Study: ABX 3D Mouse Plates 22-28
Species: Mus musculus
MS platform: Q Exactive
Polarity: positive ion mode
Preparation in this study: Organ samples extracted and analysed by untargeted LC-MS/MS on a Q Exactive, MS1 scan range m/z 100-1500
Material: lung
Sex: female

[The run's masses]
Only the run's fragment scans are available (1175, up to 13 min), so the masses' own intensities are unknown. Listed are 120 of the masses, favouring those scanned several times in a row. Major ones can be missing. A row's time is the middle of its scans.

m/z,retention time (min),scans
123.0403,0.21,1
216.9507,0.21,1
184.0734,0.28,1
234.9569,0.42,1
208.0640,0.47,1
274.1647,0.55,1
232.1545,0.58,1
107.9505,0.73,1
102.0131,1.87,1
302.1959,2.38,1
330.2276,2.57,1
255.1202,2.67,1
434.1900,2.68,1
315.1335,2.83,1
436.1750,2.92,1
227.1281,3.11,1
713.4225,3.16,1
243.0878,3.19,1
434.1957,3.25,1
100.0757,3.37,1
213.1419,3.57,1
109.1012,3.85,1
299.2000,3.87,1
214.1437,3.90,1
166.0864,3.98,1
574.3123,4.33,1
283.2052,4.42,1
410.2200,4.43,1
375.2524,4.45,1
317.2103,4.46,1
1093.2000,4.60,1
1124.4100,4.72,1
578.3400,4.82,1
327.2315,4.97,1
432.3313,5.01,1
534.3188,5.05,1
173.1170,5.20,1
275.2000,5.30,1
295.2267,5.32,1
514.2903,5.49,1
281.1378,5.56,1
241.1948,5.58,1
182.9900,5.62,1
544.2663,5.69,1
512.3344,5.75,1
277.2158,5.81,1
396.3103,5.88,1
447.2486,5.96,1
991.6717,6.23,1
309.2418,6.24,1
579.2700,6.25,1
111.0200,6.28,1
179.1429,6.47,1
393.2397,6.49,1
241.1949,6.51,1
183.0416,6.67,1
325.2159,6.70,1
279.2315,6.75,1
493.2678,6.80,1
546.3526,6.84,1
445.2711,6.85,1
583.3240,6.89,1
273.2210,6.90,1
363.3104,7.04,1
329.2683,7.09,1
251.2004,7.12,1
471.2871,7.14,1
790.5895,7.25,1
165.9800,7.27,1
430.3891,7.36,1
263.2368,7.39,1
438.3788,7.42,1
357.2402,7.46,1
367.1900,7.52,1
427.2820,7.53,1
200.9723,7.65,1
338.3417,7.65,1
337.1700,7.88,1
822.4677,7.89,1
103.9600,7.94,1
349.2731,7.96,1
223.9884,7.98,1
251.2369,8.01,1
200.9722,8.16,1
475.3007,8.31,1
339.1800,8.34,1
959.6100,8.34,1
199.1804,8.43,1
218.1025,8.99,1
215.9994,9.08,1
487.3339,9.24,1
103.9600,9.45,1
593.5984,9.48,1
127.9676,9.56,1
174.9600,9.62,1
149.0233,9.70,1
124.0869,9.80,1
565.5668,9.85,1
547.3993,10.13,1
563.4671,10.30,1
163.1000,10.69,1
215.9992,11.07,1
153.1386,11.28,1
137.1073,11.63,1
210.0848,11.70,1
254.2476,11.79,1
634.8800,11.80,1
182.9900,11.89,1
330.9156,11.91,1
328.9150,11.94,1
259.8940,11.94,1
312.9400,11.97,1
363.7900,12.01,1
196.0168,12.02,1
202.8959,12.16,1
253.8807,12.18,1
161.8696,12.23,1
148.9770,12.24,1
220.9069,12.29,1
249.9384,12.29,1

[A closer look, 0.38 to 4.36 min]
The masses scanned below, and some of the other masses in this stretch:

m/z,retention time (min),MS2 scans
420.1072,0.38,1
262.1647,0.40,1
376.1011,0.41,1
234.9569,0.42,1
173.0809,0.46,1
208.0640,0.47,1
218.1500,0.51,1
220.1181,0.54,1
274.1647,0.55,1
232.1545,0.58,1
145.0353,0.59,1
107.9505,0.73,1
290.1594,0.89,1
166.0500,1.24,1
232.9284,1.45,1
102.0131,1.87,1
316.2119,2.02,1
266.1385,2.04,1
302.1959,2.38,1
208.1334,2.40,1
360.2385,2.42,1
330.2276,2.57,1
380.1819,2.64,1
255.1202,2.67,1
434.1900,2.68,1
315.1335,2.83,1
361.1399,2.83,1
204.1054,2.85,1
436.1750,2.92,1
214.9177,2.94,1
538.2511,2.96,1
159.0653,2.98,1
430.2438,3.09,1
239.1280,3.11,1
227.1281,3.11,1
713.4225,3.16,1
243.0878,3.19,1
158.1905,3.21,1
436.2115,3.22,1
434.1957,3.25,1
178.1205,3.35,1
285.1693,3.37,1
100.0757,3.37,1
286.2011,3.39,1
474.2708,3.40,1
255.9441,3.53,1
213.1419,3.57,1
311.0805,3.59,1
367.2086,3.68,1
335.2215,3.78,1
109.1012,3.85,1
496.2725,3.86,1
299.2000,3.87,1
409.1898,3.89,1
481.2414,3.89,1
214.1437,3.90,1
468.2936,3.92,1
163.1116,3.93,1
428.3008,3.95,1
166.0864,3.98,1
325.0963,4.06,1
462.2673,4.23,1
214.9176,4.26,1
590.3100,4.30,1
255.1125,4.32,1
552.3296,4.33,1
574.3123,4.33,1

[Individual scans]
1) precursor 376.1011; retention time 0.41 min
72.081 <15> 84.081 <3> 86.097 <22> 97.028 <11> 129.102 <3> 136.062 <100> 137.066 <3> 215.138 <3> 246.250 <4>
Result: Likely formula C12H18N5O7P ([M+H]+, ion C12H19N5O7P+). (p = 0.98). Likely class: Purine nucleotides.
Chance of each structure for C12H18N5O7P [M+H]+: CCOP(=O)(O)OC1C(O)C(CO)OC1n1cnc2c(N)ncnc21 (in silico), p=14%; CCOP(=O)(O)OC1C(CO)OC(n2cnc3c(N)ncnc32)C1O (in silico), p=7%; none of these, p=79%
Peak assignments: 136.062 C5H6N5+; 97.028 C5H5O2+; 86.097 C5H12N+; 72.081 C4H10N+

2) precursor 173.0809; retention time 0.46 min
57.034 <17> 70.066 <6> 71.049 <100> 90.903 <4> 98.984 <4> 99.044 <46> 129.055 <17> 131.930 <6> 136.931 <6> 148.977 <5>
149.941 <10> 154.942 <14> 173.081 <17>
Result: Ion formula C8H13O4+; adduct and structure open. (p = 0.99).
Chance of each structure for C8H14O5 [M+H-H2O]+: 2,3-dihydroxypropyl 5-oxopentanoate, O=CCCCC(=O)OCC(O)CO, p=22%; 1,3-dihydroxypropan-2-yl 4-oxopentanoate, CC(=O)CCC(=O)OC(CO)CO, p=3%; none of these, p=75%
Peak assignments: 173.081 C8H13O4+ (precursor); 129.055 C6H9O3+ (C2H4O lost); 99.044 C5H7O2+ (C3H6O2 lost); 71.049 C4H7O+ (C4H6O3 lost); 57.034 C3H5O+ (C5H8O3 lost)

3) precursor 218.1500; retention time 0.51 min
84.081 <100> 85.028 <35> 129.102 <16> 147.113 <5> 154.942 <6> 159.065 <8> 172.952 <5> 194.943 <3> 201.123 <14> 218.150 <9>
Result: Ion formula C9H20N3O3+; adduct and structure open. (p = 1.00). Likely class: Carboxylic acids and derivatives.
Peak assignments: 218.150 C9H20N3O3+ (precursor); 201.123 C9H17N2O3+ (NH3 lost); 147.113 C6H15N2O2+ (C3H5NO lost); 129.102 C6H13N2O+ (C3H7NO2 lost); 85.028 C4H5O2+ (C5H15N3O lost); 84.081 C5H10N+ (C4H10N2O3 lost)

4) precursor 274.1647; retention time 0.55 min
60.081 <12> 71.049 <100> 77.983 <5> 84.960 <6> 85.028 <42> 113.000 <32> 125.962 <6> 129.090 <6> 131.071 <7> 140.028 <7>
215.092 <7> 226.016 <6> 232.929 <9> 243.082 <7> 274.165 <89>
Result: Fragments are those of a acylcarnitine. Mass fits CAR 6:1;O, C13H23NO5, as [M+H]+. The places of the oxygens and of any double bond are not determined.
Peak assignments: 274.165 C13H24NO5+ (precursor); 215.092 C10H15O5+ (C3H9N lost); 131.071 C6H11O3+ (C7H13NO2 lost); 129.090 C7H13O2+ (C6H11NO3 lost); 85.028 C4H5O2+ (C9H19NO3 lost); 71.049 C4H7O+; 60.081 C3H10N+

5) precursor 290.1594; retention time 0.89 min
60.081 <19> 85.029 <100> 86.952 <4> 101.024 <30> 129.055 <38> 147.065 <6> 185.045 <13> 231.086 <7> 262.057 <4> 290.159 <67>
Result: [M+H]+ of CAR 6:1;O2, C13H23NO6 (rule-based lipid annotation). The places of the oxygens and of any double bond are not determined.
Peak assignments: 290.159 C13H24NO6+ (precursor); 231.086 C10H15O6+ (C3H9N lost); 147.065 C6H11O4+ (C7H13NO2 lost); 129.055 C6H9O3+ (C7H15NO3 lost); 101.024 C4H5O3+ (C9H19NO3 lost); 85.029 C4H5O2+; 60.081 C3H10N+

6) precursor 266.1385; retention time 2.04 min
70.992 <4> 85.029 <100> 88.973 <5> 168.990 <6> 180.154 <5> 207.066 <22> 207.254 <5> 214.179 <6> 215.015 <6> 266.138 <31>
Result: Tentative composition C14H20NO4+. (p = 0.82). Likely class: Benzene and substituted derivatives.
Peak assignments: 266.138 C14H20NO4+ (precursor); 207.066 C11H11O4+ (C3H9N lost); 85.029 C4H5O2+ (C10H15NO2 lost)

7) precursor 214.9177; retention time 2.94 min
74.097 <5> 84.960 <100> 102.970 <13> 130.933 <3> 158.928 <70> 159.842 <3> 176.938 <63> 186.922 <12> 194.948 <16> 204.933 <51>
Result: Reads as inorganic or metal-containing ion. (p = 0.80)

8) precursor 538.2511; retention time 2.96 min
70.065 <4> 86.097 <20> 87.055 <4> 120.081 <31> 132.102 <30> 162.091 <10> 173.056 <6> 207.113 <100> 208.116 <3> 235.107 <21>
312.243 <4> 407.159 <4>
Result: Likely formula C24H35N5O9 ([M+H]+, ion C24H36N5O9+). (p = 0.88).
Peak assignments: 235.107 C12H15N2O3+; 207.113 C11H15N2O2+; 173.056 C6H9N2O4+; 162.091 C10H12NO+; 132.102 C6H14NO2+; 120.081 C8H10N+; 87.055 C3H7N2O+; 86.097 C5H12N+

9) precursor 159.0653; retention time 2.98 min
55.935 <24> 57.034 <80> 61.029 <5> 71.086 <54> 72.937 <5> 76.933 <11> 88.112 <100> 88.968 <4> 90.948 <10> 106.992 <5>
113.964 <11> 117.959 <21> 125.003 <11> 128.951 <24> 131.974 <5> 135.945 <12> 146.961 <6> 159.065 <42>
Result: Tentative composition C7H11O4+.

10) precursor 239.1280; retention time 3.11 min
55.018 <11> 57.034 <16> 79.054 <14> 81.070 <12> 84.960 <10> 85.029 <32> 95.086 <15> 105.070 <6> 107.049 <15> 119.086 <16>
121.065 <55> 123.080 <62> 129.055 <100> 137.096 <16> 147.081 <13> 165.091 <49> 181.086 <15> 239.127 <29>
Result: Ion formula C13H19O4+; adduct and structure open. (p = 0.99).
Peak assignments: 239.127 C13H19O4+ (precursor); 181.086 C10H13O3+ (C3H6O lost); 165.091 C10H13O2+ (C3H6O2 lost); 147.081 C10H11O+ (C3H8O3 lost); 137.096 C9H13O+ (C4H6O3 lost); 129.055 C6H9O3+ (C7H10O lost); 123.080 C8H11O+ (C5H8O3 lost); 121.065 C8H9O+ (C5H10O3 lost); 119.086 C9H11+ (C4H8O4 lost); 107.049 C7H7O+ (C6H12O3 lost); 105.070 C8H9+ (C5H10O4 lost); 95.086 C7H11+ (C6H8O4 lost); 85.029 C4H5O2+ (C9H14O2 lost); 81.070 C6H9+ (C7H10O4 lost); 79.054 C6H7+ (C7H12O4 lost); 57.034 C3H5O+ (C10H14O3 lost); 55.018 C3H3O+ (C10H16O3 lost)

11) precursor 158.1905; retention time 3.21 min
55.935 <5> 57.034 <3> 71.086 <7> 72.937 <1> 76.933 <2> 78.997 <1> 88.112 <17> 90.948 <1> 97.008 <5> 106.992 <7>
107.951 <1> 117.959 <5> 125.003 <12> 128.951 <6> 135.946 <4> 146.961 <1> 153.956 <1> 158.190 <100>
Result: Ion formula C10H24N+; adduct and structure open.

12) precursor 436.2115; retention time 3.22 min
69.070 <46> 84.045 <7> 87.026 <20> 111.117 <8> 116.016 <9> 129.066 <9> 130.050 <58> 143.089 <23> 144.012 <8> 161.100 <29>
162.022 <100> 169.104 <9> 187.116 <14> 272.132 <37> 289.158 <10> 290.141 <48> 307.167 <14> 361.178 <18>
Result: Likely formula C18H33N3O7S ([M+H]+, ion C18H34N3O7S+). (p = 0.99). Likely class: Carboxylic acids and derivatives.
Peak assignments: 361.178 C16H29N2O5S+ (C2H5NO2 lost); 289.158 C13H25N2O3S+ (C5H9NO4 lost); 272.132 C13H22NO3S+ (C5H12N2O4 lost); 187.116 C10H19OS+; 169.104 C10H17S+; 162.022 C5H8NO3S+; 161.100 C8H17OS+; 144.012 C5H6NO2S+; 143.089 C8H15S+; 130.050 C5H8NO3+; 129.066 C5H9N2O2+; 116.016 C4H6NOS+; 111.117 C8H15+; 87.026 C4H7S+; 84.045 C4H6NO+; 69.070 C5H9+

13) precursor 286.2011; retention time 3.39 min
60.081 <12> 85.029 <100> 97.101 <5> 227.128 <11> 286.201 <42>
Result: Ion formula C15H28NO4+; adduct and structure open. (p = 1.00). Likely class: Fatty Acyls.
Peak assignments: 286.201 C15H28NO4+ (precursor); 227.128 C12H19O4+ (C3H9N lost); 97.101 C7H13+ (C8H15NO4 lost); 85.029 C4H5O2+; 60.081 C3H10N+

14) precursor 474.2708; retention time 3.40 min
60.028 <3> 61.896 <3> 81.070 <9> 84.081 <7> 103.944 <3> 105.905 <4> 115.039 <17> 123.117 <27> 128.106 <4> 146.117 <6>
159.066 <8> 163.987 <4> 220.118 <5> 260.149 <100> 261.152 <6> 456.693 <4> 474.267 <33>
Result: Likely formula C23H39NO9 ([M+H]+, ion C23H40NO9+). (p = 0.92). Likely class: Carboxylic acids and derivatives.
Chance of each structure for C23H39NO9 [M+H]+: COC(=O)CCC(=O)OCCOCCN1C(C)(C)CC(OC(=O)CCC(=O)OC)CC1(C)C (in silico), p=22%; none of these, p=78%
Peak assignments: 474.267 C23H40NO9+ (precursor); 260.149 C12H22NO5+; 220.118 C9H18NO5+; 159.066 C7H11O4+; 146.117 C7H16NO2+; 123.117 C9H15+; 115.039 C5H7O3+; 84.081 C5H10N+; 81.070 C6H9+

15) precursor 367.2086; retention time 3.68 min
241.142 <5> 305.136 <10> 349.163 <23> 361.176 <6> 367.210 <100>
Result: Tentative composition C18H32NaO6+.

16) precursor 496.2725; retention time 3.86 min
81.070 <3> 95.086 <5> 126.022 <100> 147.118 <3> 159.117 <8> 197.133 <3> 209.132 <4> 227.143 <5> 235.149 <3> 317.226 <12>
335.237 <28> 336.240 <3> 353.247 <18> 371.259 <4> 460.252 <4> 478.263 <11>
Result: Likely formula C26H41NO6S ([M+H]+, ion C26H42NO6S+). (p = 0.82). Likely class: Steroids and steroid derivatives.
Peak assignments: 478.263 C26H40NO5S+ (H2O lost); 460.252 C26H38NO4S+ (2 H2O lost); 353.247 C24H33O2+; 335.237 C24H31O+; 317.226 C24H29+; 227.143 C16H19O+; 159.117 C12H15+; 126.022 C2H8NO3S+; 95.086 C7H11+

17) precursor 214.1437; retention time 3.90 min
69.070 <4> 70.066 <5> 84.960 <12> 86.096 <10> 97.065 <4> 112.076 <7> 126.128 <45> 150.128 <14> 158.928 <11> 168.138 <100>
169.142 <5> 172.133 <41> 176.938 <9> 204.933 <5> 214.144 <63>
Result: Likely formula C11H19NO3 ([M+H]+, ion C11H20NO3+). (p = 0.96). Likely class: Carboxylic acids and derivatives.
Chance of each structure for C11H19NO3 [M+H]+: 4-methyl-2-[[(Z)-4-oxopent-2-en-2-yl]amino]pentanoic acid, CC(=O)C=C(C)NC(CC(C)C)C(=O)O, p=30%; CCC(C)C(NC(C)=CC(C)=O)C(=O)O (in silico), p=3%; none of these, p=67%
Peak assignments: 214.144 C11H20NO3+ (precursor); 172.133 C9H18NO2+ (C2H2O lost); 168.138 C10H18NO+ (CH2O2 lost); 150.128 C10H16N+ (CH2O2 + H2O lost); 126.128 C8H16N+ (C3H4O3 lost); 112.076 C6H10NO+ (C5H10O2 lost); 86.096 C5H12N+ (C6H8O3 lost); 70.066 C4H8N+ (C7H12O3 lost)

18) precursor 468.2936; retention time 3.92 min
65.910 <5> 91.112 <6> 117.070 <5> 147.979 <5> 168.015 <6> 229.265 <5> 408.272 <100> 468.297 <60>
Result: Mass differences fit C2H4O2 to 408.272. Fragments with one fitting formula: 117.070 C9H9+.

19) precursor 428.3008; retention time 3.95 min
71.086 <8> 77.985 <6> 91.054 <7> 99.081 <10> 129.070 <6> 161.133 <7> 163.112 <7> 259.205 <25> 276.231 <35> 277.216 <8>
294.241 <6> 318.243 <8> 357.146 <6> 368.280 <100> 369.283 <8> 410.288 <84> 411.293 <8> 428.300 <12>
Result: Ion formula C23H42NO6+; adduct and structure open. (p = 0.99).
Peak assignments: 428.300 C23H42NO6+ (precursor); 368.280 C21H38NO4+ (C2H4O2 lost); 318.243 C20H32NO2+; 277.216 C18H29O2+ (C5H13NO4 lost); 276.231 C18H30NO+ (C5H12O5 lost); 163.112 C11H15O+; 161.133 C12H17+; 129.070 C10H9+; 99.081 C6H11O+; 91.054 C7H7+; 71.086 C5H11+

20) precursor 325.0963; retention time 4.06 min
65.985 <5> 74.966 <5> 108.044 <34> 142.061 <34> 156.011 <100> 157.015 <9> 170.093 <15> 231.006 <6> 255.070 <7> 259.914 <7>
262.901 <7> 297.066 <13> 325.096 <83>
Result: Likely formula C13H16N4O4S ([M+H]+, ion C13H17N4O4S+). (p = 0.97). Likely class: Benzene and substituted derivatives.
Chance of each structure for C13H16N4O4S [M+H]+: CCOc1nc(NS(=O)(=O)c2ccc(N)cc2)cc(OC)n1 (in silico), p=9%; CCOc1cc(NS(=O)(=O)c2ccc(N)cc2)nc(OC)n1 (in silico), p=5%; CCOc1cc(OC)nc(NS(=O)(=O)c2ccc(N)cc2)n1 (in silico), p=3%; none of these, p=83%
Peak assignments: 325.096 C13H17N4O4S+ (precursor); 297.066 C11H13N4O4S+ (C2H4 lost); 170.093 C7H12N3O2+ (C6H5NO2S lost); 156.011 C6H6NO2S+ (C7H11N3O2 lost); 142.061 C5H8N3O2+ (C8H9NO2S lost); 108.044 C6H6NO+

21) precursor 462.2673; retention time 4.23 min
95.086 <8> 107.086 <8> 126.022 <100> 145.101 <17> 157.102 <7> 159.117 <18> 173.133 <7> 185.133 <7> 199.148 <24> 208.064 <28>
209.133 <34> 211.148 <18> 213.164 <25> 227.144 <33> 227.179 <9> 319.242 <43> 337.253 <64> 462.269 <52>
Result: Tentative composition C26H40NO4S+. (p = 0.64).
Peak assignments: 462.269 C26H40NO4S+ (precursor); 337.253 C24H33O+ (C2H7NO3S lost); 319.242 C24H31+; 227.179 C17H23+; 227.144 C16H19O+; 213.164 C16H21+; 211.148 C16H19+; 209.133 C16H17+; 208.064 C7H14NO4S+; 199.148 C15H19+; 185.133 C14H17+; 173.133 C13H17+; 159.117 C12H15+; 145.101 C11H13+; 126.022 C2H8NO3S+; 107.086 C8H11+; 95.086 C7H11+

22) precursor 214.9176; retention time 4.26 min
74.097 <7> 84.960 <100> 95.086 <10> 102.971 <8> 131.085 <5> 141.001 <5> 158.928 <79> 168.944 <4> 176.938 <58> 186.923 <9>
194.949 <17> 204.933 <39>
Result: Reads as inorganic or metal-containing ion. (p = 0.80)

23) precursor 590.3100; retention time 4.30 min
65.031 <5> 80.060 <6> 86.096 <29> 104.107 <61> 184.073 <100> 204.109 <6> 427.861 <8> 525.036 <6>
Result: Tentative composition C28H49NO10P+. (p = 0.75).
Peak assignments: 184.073 C5H15NO4P+; 104.107 C5H14NO+; 86.096 C5H12N+

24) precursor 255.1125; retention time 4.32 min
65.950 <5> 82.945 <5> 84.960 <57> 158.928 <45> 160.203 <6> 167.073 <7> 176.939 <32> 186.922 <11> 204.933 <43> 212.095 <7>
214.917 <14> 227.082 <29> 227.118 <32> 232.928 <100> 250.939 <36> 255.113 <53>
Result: Ion formula C15H15N2O2+; adduct and structure open. A better scan would help confirm this. Some main peaks are unassigned, so the spectrum may be mixed.

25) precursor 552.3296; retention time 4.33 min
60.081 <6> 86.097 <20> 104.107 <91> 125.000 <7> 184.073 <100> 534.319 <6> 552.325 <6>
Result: A weak lead: LPC 18:2;O2, C26H50NO9P, [M+H]+. (p = 0.91).
Peak assignments: 552.325 C26H51NO9P+ (precursor); 534.319 C26H49NO8P+ (H2O lost); 184.073 C5H15NO4P+; 125.000 C2H6O4P+; 104.107 C5H14NO+; 86.097 C5H12N+; 60.081 C3H10N+

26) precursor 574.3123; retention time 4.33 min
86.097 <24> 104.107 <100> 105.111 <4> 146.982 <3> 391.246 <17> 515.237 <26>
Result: Elutes with scan 25, and the two masses fit one molecule, C26H50NO9P, as [M+H]+ there and [M+Na]+ here. A weak lead: LPC 18:2;O2, C26H50NO9P, [M+Na]+. (p = 0.80).
Peak assignments: 515.237 C23H41NaO9P+ (C3H9N lost); 391.246 C21H36NaO5+ (C5H14NO4P lost); 104.107 C5H14NO+; 86.097 C5H12N+

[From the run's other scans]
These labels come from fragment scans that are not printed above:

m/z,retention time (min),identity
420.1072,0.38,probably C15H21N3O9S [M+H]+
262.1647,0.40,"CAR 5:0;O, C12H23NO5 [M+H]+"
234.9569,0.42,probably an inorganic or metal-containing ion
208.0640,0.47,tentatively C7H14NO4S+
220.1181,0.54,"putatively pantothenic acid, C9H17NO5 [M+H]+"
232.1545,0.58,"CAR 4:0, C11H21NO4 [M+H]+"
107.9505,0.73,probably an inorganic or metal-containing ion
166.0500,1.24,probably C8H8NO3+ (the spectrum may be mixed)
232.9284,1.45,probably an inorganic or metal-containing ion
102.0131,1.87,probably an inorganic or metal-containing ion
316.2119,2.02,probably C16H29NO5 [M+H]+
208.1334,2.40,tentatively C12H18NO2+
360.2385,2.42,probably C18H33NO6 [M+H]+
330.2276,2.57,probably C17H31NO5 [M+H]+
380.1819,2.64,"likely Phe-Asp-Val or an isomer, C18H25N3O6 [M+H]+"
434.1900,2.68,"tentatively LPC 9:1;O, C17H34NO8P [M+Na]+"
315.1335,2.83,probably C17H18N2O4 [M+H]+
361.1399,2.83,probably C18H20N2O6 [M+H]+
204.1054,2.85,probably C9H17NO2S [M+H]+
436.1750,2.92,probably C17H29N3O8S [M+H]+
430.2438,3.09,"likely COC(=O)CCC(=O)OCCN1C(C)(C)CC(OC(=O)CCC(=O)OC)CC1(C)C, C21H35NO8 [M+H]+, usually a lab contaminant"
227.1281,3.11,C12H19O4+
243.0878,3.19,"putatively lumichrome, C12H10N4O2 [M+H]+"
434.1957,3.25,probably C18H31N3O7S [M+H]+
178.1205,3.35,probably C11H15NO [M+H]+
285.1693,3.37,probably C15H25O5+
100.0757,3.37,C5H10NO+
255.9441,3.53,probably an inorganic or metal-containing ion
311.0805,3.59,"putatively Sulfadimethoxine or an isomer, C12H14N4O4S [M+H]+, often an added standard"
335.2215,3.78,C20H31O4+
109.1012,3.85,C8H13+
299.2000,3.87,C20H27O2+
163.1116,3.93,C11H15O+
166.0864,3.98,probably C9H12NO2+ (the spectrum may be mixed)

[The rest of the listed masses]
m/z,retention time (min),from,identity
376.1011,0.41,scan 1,probably C12H18N5O7P [M+H]+
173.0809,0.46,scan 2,C8H13O4+
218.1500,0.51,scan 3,C9H20N3O3+
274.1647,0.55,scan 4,"CAR 6:1;O, C13H23NO5 [M+H]+"
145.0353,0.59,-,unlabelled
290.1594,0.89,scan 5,"CAR 6:1;O2, C13H23NO6 [M+H]+"
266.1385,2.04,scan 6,tentatively C14H20NO4+
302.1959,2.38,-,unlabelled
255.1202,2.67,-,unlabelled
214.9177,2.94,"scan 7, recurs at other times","probably an inorganic or metal-containing ion (perhaps background, or a peak's tail)"
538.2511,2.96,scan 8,probably C24H35N5O9 [M+H]+
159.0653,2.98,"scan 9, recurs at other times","tentatively C7H11O4+ (perhaps background, or a peak's tail)"
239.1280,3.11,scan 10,C13H19O4+
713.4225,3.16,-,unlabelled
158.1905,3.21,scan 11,probably C10H24N+
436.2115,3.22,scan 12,probably C18H33N3O7S [M+H]+
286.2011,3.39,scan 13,C15H28NO4+
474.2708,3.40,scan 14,probably C23H39NO9 [M+H]+
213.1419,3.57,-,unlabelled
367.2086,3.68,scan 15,tentatively C18H32NaO6+
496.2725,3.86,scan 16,probably C26H41NO6S [M+H]+
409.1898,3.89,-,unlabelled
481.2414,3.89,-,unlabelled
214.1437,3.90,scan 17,probably C11H19NO3 [M+H]+
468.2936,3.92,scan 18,unlabelled
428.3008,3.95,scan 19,C23H42NO6+
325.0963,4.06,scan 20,probably C13H16N4O4S [M+H]+
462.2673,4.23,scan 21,tentatively C26H40NO4S+
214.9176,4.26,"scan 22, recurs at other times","probably an inorganic or metal-containing ion (perhaps background, or a peak's tail)"
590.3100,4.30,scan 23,tentatively C28H49NO10P+
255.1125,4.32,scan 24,probably C15H15N2O2+ (the spectrum may be mixed)
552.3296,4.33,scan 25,"tentatively LPC 18:2;O2, C26H50NO9P [M+H]+"
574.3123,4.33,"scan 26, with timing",probably [M+Na]+ of the molecule that gives 552.3296 (tentatively LPC 18:2;O2)

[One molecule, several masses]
- At 4.33 min, 2 masses probably come from one molecule, tentatively LPC 18:2;O2 (C26H50NO9P): 552.3296 [M+H]+ and 574.3123 [M+Na]+.